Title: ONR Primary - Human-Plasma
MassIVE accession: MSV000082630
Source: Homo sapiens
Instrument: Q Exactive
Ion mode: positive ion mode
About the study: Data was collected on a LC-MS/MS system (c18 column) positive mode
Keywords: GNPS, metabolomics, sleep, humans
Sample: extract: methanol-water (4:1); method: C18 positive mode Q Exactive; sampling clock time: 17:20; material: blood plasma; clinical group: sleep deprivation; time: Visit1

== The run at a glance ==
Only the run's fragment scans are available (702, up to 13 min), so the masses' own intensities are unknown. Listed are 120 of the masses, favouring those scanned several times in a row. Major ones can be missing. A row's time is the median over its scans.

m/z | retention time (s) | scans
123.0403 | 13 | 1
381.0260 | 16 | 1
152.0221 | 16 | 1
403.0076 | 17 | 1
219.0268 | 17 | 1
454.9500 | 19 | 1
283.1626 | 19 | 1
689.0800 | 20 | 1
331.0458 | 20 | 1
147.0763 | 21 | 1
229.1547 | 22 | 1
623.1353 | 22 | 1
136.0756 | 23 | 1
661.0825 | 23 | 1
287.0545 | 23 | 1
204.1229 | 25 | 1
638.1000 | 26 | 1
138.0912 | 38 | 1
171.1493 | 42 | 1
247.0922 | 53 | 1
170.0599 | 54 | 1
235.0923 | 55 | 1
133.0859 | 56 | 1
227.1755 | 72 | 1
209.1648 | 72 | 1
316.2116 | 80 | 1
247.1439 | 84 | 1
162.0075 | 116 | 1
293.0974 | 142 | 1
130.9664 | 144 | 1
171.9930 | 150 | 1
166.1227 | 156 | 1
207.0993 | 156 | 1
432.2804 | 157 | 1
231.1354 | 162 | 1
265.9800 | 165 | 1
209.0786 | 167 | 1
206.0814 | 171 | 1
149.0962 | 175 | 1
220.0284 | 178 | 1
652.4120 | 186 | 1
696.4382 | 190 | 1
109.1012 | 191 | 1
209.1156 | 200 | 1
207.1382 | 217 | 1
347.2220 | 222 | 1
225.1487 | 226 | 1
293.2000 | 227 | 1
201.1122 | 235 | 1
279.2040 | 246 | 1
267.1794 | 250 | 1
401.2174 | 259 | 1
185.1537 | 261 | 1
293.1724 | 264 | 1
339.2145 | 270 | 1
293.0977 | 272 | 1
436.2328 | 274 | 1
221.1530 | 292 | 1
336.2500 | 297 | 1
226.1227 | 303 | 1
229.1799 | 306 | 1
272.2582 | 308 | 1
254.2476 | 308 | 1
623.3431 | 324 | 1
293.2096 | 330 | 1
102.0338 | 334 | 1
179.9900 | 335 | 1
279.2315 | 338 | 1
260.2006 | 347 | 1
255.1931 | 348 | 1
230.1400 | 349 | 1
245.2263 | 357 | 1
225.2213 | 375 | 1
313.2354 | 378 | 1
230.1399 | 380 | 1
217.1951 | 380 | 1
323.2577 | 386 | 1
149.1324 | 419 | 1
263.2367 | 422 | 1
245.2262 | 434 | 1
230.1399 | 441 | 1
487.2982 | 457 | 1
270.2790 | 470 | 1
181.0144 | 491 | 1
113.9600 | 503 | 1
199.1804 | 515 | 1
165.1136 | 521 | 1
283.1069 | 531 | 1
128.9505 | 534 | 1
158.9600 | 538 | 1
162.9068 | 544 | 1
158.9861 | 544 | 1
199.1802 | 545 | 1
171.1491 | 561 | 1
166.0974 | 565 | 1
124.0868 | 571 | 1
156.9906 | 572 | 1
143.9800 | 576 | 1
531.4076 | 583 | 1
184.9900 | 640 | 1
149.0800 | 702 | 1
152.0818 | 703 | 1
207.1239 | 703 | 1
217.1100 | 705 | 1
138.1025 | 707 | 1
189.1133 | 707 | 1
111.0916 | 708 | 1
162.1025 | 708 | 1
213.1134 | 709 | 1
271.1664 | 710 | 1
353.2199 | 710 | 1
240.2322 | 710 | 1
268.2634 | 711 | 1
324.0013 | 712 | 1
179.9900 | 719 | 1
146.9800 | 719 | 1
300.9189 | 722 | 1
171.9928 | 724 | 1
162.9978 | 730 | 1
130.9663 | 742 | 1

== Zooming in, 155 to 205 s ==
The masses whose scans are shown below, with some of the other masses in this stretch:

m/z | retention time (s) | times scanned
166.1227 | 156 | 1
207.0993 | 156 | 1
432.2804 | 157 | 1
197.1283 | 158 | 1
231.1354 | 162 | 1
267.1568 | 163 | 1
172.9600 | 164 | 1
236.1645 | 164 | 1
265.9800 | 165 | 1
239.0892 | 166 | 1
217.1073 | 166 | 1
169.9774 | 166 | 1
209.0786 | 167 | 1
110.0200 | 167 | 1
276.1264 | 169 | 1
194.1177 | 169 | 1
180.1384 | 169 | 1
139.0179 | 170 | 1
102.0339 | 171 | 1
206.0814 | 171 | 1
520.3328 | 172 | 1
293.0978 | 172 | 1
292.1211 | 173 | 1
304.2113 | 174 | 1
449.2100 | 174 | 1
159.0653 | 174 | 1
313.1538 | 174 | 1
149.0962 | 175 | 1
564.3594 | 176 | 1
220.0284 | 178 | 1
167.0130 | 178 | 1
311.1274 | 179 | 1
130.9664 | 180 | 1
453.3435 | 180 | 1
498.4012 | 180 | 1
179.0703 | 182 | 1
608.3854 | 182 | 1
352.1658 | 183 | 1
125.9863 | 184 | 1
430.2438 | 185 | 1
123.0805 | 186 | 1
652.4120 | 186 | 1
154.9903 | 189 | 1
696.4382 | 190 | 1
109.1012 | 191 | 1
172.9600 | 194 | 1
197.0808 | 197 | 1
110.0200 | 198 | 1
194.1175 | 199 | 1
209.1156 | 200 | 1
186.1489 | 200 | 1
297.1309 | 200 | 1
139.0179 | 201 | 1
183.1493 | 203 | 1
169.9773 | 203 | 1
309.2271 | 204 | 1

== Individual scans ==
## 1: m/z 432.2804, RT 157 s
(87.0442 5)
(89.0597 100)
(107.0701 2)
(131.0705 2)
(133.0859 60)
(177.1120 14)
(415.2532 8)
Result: [M+NH4]+ of C18H38O10, probably Nonaethylene glycol, OCCOCCOCCOCCOCCOCCOCCOCCOCCO. (p = 0.88). Likely class: Organooxygen compounds.
Peaks:
415.2532: C18H39O10+ (loss of NH3)
177.1120: C8H17O4+ from *CCOCCOCCOCCO
133.0859: C6H13O3+ from *CCOCCOCCO
89.0597: C4H9O2+ from *CCOCCO
87.0442: C4H7O2+
Ranked candidates for C18H38O10 [M+NH4]+:
88% Nonaethylene glycol, OCCOCCOCCOCCOCCOCCOCCOCCOCCO
12% something else

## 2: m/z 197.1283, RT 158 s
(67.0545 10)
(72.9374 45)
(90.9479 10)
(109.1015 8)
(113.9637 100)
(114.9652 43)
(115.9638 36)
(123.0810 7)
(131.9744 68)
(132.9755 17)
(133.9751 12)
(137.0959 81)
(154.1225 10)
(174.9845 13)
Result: Best ion formula, uncertain: C10H17N2O2+. The call may need more than this one scan. Much of the strong signal is not assigned to this ion.

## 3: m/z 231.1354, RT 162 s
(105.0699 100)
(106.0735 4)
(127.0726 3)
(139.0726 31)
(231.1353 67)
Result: Tentatively 2-N-[(2-methylphenyl)methyl]-1,3,5-triazine-2,4,6-triamine, Cc1ccccc1CNc1nc(N)nc(N)n1 (C11H14N6, [M+H]+). (p = 0.51). Likely class: Benzene and substituted derivatives.
Ranked candidates for C11H14N6 [M+H]+:
51% 2-N-[(2-methylphenyl)methyl]-1,3,5-triazine-2,4,6-triamine, Cc1ccccc1CNc1nc(N)nc(N)n1
4% 2-N-[(4-methylphenyl)methyl]-1,3,5-triazine-2,4,6-triamine, Cc1ccc(CNc2nc(N)nc(N)n2)cc1
45% something else

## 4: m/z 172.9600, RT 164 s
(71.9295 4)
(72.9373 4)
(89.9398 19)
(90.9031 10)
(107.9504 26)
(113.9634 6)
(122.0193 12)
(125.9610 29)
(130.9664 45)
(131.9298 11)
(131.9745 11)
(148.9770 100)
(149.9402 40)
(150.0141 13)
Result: Likely inorganic or metal-containing ion. (p = 0.80)

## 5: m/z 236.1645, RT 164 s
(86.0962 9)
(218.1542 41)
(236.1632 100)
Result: Composition C14H22NO2+; not identified further. This scan alone may not settle the call. (p = 0.96).
Peaks:
236.1632: C14H22NO2+ precursor
218.1542: C14H20NO+ (loss of H2O)
86.0962: C5H12N+

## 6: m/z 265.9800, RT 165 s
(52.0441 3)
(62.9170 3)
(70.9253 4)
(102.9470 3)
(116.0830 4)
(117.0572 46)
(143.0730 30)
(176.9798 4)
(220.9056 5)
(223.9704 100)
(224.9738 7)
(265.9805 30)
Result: Ion C11H9BrNO2+, likely [M+H]+ of C11H8BrNO2; structure open. (p = 0.71).
Peaks:
265.9805: C11H9BrNO2+ precursor
223.9704: C9H7BrNO+ (loss of C2H2O)
143.0730: C10H9N+•
117.0572: C8H7N+•

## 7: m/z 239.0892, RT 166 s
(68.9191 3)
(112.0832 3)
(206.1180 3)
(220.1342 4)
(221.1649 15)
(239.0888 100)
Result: Best ion formula, uncertain: C10H16NaO5+. This ion alone may not settle the call.

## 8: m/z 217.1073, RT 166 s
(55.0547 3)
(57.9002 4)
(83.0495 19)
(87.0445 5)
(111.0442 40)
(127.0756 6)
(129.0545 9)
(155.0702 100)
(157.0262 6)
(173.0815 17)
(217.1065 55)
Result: Ion C10H17O5+, likely [M+H]+ of C10H16O5; structure open. (p = 0.81).
Peaks:
217.1065: C10H17O5+ precursor
173.0815: C8H13O4+ (loss of C2H4O)
155.0702: C8H11O3+ (loss of C2H6O2)
129.0545: C6H9O3+ (loss of C4H8O2)
127.0756: C7H11O2+ (loss of C3H6O3)
111.0442: C6H7O2+
87.0445: C4H7O2+
83.0495: C5H7O+

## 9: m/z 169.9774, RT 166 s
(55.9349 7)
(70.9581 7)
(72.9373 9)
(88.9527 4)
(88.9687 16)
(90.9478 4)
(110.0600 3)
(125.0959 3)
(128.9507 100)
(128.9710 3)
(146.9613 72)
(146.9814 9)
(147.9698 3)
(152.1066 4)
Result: Likely inorganic or metal-containing ion. (p = 0.80)

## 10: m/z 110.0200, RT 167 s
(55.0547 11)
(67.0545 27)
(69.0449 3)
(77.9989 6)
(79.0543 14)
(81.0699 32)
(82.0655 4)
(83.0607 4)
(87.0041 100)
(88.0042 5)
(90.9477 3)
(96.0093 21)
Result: Likely inorganic or metal-containing ion. This scan alone may not settle the call. (p = 0.90)

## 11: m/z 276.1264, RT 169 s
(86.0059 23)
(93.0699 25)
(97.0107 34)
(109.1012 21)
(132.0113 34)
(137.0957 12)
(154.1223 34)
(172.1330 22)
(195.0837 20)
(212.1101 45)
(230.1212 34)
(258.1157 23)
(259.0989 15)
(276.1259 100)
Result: Tentatively 2-(7-carboxyheptyl)-1,3-thiazolidine-4-carboxylic acid, O=C(O)CCCCCCCC1NC(C(=O)O)CS1 (C12H21NO4S, [M+H]+). (p = 0.68). Likely class: Carboxylic acids and derivatives.
Peaks:
276.1259: C12H22NO4S+ precursor
259.0989: C12H19O4S+ (loss of NH3)
258.1157: C12H20NO3S+ (loss of H2O)
230.1212: C11H20NO2S+ (loss of CH2O2)
212.1101: C11H18NOS+ (loss of CH2O2 + H2O)
195.0837: C11H15OS+
172.1330: C9H18NO2+
154.1223: C9H16NO+
137.0957: C9H13O+
132.0113: C4H6NO2S+
109.1012: C8H13+
97.0107: C5H5S+
93.0699: C7H9+
86.0059: C3H4NS+
Ranked candidates for C12H21NO4S [M+H]+:
68% 2-(7-carboxyheptyl)-1,3-thiazolidine-4-carboxylic acid, O=C(O)CCCCCCCC1NC(C(=O)O)CS1
32% something else

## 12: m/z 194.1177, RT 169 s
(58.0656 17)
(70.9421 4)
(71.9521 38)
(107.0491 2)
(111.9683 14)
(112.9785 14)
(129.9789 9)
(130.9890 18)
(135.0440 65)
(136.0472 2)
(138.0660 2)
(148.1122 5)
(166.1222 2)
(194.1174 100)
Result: Ion C11H16NO2+, likely [M]+ of C11H16NO2; structure open.

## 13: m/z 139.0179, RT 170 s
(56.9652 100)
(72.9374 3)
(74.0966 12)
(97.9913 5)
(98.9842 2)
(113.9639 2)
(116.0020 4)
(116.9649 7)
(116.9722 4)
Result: Likely inorganic or metal-containing ion. (p = 0.80)

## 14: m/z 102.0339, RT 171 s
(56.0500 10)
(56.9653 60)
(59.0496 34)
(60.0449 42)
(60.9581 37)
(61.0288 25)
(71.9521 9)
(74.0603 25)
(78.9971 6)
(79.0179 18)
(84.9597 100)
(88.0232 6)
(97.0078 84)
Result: Best ion formula, uncertain: C7H4N+. Possibly formed in the source. Much of the strong signal is not assigned to this ion.

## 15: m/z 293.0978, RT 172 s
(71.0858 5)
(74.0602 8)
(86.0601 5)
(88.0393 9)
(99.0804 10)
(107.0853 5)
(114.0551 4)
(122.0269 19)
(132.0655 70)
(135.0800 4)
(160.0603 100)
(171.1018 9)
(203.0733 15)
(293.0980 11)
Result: [M+H]+ of C10H16N2O8, probably EDTA, O=C(O)CN(CCN(CC(=O)O)CC(=O)O)CC(=O)O. (p = 0.89). Likely class: Carboxylic acids and derivatives.
Peaks:
293.0980: C10H17N2O8+ precursor
171.1018: C9H15O3+
160.0603: C6H10NO4+ from *CCN(CC(=O)O)CC(=O)O
135.0800: C9H11O+
132.0655: C5H10NO3+
107.0853: C8H11+
99.0804: C6H11O+
88.0393: C3H6NO2+
86.0601: C4H8NO+
74.0602: C3H8NO+
71.0858: C5H11+
Ranked candidates for C10H16N2O8 [M+H]+:
89% EDTA, O=C(O)CN(CCN(CC(=O)O)CC(=O)O)CC(=O)O
11% something else

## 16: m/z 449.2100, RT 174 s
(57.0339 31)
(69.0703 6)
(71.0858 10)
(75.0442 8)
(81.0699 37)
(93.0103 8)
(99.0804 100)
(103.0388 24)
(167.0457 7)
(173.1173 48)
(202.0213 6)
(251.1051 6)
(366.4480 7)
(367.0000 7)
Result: Low-mass fragments fit 173.1173 C9H17O3+, 103.0388 C4H7O3+, 99.0804 C6H11O+, 81.0699 C6H9+, 75.0442 C3H7O2+, 71.0858 C5H11+, 69.0703 C5H9+, 57.0339 C3H5O+. Formula candidates: C23H33N2O5S+, score 0.39. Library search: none.

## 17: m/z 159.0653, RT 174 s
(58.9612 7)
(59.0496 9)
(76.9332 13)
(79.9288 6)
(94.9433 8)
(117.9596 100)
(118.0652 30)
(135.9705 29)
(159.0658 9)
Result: Likely inorganic or metal-containing ion. (p = 0.80)

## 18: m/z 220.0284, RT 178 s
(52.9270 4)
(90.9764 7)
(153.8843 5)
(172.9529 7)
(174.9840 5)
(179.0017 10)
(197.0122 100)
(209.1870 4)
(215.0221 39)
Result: Likely metal adduct ion. (p = 0.87)

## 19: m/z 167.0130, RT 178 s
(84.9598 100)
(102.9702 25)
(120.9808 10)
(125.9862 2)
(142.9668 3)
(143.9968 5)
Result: Likely inorganic or metal-containing ion. (p = 0.80)

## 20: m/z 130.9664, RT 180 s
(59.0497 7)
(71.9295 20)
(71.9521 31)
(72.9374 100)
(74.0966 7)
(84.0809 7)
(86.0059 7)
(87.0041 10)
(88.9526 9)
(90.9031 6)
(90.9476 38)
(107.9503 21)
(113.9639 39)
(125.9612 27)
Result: Likely inorganic or metal-containing ion. (p = 0.80)

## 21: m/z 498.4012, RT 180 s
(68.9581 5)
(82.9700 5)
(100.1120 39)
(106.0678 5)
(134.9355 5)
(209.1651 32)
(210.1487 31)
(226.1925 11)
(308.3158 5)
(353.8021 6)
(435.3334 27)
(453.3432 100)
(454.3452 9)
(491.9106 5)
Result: Best ion formula, uncertain: C25H56NO8+. The call may need more than this one scan. (p = 0.56).
Peaks:
453.3432: C23H49O8+ (loss of C2H7N)
210.1487: C12H20NO2+

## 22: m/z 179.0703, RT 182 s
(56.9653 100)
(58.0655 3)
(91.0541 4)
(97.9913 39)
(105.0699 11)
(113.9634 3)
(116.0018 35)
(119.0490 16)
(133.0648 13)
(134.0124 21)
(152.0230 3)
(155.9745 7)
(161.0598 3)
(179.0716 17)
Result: Composition C10H11O3+; not identified further. Possibly formed in the source. Much of the strong signal is not assigned to this ion.

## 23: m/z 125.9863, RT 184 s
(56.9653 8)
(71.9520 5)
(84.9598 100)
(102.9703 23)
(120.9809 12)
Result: Probably not a sample metabolite as such: calcium adduct ion, CaC3H4NO2+. (p = 0.65)

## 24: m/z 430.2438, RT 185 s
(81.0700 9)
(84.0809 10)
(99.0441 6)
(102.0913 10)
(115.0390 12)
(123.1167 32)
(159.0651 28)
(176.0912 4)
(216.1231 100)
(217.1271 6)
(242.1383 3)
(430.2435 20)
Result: [M+H]+ of C21H35NO8, probably COC(=O)CCC(=O)OCCN1C(C)(C)CC(OC(=O)CCC(=O)OC)CC1(C)C. (p = 0.78). Likely class: Carboxylic acids and derivatives.
Peaks:
430.2435: C21H36NO8+ precursor
216.1231: C10H18NO4+
176.0912: C7H14NO4+
159.0651: C7H11O4+ from *CCOC(=O)CCC(=O)OC
123.1167: C9H15+
115.0390: C5H7O3+ from *C(=O)CCC(=O)OC
102.0913: C5H12NO+
99.0441: C5H7O2+
84.0809: C5H10N+ tetrahydropyridinium (piperidine type)
81.0700: C6H9+
Ranked candidates for C21H35NO8 [M+H]+:
78% COC(=O)CCC(=O)OCCN1C(C)(C)CC(OC(=O)CCC(=O)OC)CC1(C)C
22% something else

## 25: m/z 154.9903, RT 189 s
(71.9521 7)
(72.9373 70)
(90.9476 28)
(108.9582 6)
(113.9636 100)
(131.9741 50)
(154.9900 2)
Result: Likely inorganic or metal-containing ion. (p = 0.80)

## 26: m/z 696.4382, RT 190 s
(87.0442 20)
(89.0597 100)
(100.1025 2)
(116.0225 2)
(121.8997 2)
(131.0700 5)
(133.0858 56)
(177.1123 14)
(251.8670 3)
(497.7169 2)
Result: [M+NH4]+ of C30H62O16, probably HO-PEG15-OH, OCCOCCOCCOCCOCCOCCOCCOCCOCCOCCOCCOCCOCCOCCOCCO. (p = 0.89). Likely class: Organooxygen compounds.
Peaks:
177.1123: C8H17O4+ from *CCOCCOCCOCCO
133.0858: C6H13O3+ from *CCOCCOCCO
131.0700: C6H11O3+
89.0597: C4H9O2+ from *CCOCCO
87.0442: C4H7O2+
Ranked candidates for C30H62O16 [M+NH4]+:
89% HO-PEG15-OH, OCCOCCOCCOCCOCCOCCOCCOCCOCCOCCOCCOCCOCCOCCOCCO
11% something else

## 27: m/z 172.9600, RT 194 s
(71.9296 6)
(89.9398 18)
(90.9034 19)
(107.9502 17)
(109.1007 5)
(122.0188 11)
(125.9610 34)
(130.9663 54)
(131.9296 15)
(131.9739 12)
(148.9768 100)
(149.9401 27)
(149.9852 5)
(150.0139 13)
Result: Likely inorganic or metal-containing ion. (p = 0.80)

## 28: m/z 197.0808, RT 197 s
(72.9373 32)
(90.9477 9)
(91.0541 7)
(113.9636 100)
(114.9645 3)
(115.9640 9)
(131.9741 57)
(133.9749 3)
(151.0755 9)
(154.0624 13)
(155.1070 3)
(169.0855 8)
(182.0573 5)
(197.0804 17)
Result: Ion C10H13O4+, likely [M+H]+ of C10H12O4; structure open. Much of the strong signal is not assigned to this ion.

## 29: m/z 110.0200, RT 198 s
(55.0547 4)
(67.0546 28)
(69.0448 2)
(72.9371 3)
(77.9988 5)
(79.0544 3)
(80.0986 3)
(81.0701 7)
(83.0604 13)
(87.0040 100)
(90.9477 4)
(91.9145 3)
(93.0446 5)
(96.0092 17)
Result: Likely inorganic or metal-containing ion. This scan alone may not settle the call. (p = 0.90)

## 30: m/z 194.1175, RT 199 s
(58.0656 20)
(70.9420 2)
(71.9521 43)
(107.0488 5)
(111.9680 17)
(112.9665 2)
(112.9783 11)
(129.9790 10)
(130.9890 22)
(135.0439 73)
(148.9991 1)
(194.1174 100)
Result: Ion C11H16NO2+, likely [M]+ of C11H16NO2; structure open.

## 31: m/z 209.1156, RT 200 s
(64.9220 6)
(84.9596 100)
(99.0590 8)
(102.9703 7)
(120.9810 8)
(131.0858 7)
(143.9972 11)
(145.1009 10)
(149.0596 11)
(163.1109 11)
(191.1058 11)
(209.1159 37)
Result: Mass differences fit H2O to 191.1058, CH2O2 to 163.1109. Low-mass fragments fit 145.1009 C11H13+, 131.0858 C10H11+. No confident formula. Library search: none.

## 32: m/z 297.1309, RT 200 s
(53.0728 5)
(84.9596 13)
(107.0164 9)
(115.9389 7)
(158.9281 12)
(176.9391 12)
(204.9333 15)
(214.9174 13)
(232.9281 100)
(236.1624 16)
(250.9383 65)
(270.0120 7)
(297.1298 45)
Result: Likely inorganic or metal-containing ion. (p = 0.80)

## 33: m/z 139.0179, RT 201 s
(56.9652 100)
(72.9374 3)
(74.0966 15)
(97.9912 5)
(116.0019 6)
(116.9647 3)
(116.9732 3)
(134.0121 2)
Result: Likely inorganic or metal-containing ion. (p = 0.80)

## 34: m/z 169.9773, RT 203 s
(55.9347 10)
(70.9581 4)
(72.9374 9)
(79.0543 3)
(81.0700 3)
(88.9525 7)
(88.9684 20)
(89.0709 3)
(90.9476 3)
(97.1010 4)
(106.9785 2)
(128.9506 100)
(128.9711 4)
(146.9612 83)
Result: Likely inorganic or metal-containing ion. (p = 0.80)

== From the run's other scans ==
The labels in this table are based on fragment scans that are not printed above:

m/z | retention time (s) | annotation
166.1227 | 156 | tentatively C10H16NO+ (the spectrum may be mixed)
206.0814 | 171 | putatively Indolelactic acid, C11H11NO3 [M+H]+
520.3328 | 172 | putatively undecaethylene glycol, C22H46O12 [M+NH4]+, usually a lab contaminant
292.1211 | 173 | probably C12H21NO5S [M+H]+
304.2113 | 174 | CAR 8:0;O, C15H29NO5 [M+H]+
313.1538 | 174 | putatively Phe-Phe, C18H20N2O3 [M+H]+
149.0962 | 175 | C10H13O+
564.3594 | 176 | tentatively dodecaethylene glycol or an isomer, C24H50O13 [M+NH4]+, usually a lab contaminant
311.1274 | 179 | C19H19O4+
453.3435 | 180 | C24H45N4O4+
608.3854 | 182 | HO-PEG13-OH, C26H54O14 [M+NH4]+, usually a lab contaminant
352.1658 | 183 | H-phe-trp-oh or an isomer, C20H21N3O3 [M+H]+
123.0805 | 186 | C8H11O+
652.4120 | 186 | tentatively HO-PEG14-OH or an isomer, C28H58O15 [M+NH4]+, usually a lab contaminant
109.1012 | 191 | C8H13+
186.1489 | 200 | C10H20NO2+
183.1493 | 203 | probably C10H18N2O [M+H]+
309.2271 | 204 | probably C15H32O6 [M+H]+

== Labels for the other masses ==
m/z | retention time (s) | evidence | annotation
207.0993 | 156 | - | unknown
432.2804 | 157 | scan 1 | likely Nonaethylene glycol, C18H38O10 [M+NH4]+, usually a lab contaminant
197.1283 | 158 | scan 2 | tentatively C10H17N2O2+ (the spectrum may be mixed)
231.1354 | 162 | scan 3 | tentatively 2-N-[(2-methylphenyl)methyl]-1,3,5-triazine-2,4,6-triamine, C11H14N6 [M+H]+
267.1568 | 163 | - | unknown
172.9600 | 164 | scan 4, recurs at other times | probably an inorganic or metal-containing ion (perhaps background, or a peak's tail)
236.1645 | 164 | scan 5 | probably C14H22NO2+
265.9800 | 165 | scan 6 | probably C11H8BrNO2 [M+H]+
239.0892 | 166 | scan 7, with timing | probably [M+Na]+ of the molecule that gives 217.1073 (C10H16O5)
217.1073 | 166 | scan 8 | probably C10H16O5 [M+H]+
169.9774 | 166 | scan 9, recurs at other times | probably an inorganic or metal-containing ion (perhaps background, or a peak's tail)
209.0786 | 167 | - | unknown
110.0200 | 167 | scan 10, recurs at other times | probably an inorganic or metal-containing ion (perhaps background, or a peak's tail)
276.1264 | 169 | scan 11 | tentatively 2-(7-carboxyheptyl)-1,3-thiazolidine-4-carboxylic acid, C12H21NO4S [M+H]+
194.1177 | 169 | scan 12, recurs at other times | probably C11H16NO2 [M]+ (perhaps background, or a peak's tail)
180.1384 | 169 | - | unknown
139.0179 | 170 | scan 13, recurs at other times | probably an inorganic or metal-containing ion (perhaps background, or a peak's tail)
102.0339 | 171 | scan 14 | tentatively C7H4N+ (the spectrum may be mixed)
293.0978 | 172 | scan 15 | likely EDTA, C10H16N2O8 [M+H]+, usually a lab contaminant
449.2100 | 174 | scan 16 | unknown
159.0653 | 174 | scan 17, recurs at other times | probably an inorganic or metal-containing ion (perhaps background, or a peak's tail)
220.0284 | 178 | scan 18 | probably a metal adduct ion
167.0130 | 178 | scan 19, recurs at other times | probably an inorganic or metal-containing ion (perhaps background, or a peak's tail)
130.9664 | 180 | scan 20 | probably an inorganic or metal-containing ion
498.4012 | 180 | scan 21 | tentatively C25H56NO8+
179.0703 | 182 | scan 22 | probably C10H11O3+ (the spectrum may be mixed)
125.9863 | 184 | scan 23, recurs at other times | probably a calcium adduct ion (perhaps background, or a peak's tail)
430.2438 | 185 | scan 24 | likely COC(=O)CCC(=O)OCCN1C(C)(C)CC(OC(=O)CCC(=O)OC)CC1(C)C, C21H35NO8 [M+H]+, usually a lab contaminant
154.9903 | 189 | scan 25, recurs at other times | probably an inorganic or metal-containing ion (perhaps background, or a peak's tail)
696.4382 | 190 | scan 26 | likely HO-PEG15-OH, C30H62O16 [M+NH4]+, usually a lab contaminant
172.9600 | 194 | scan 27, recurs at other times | probably an inorganic or metal-containing ion (perhaps background, or a peak's tail)
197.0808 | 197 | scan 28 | probably C10H12O4 [M+H]+ (the spectrum may be mixed)
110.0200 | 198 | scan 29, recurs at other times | probably an inorganic or metal-containing ion (perhaps background, or a peak's tail)
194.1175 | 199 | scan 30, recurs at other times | probably C11H16NO2 [M]+ (perhaps background, or a peak's tail)
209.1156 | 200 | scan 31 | unknown
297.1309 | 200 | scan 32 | probably an inorganic or metal-containing ion
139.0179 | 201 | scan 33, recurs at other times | probably an inorganic or metal-containing ion (perhaps background, or a peak's tail)
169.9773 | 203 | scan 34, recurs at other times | probably an inorganic or metal-containing ion (perhaps background, or a peak's tail)

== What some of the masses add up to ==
- At 166 s, 2 masses probably come from one molecule, C10H16O5: 217.1073 [M+H]+ and 239.0892 [M+Na]+.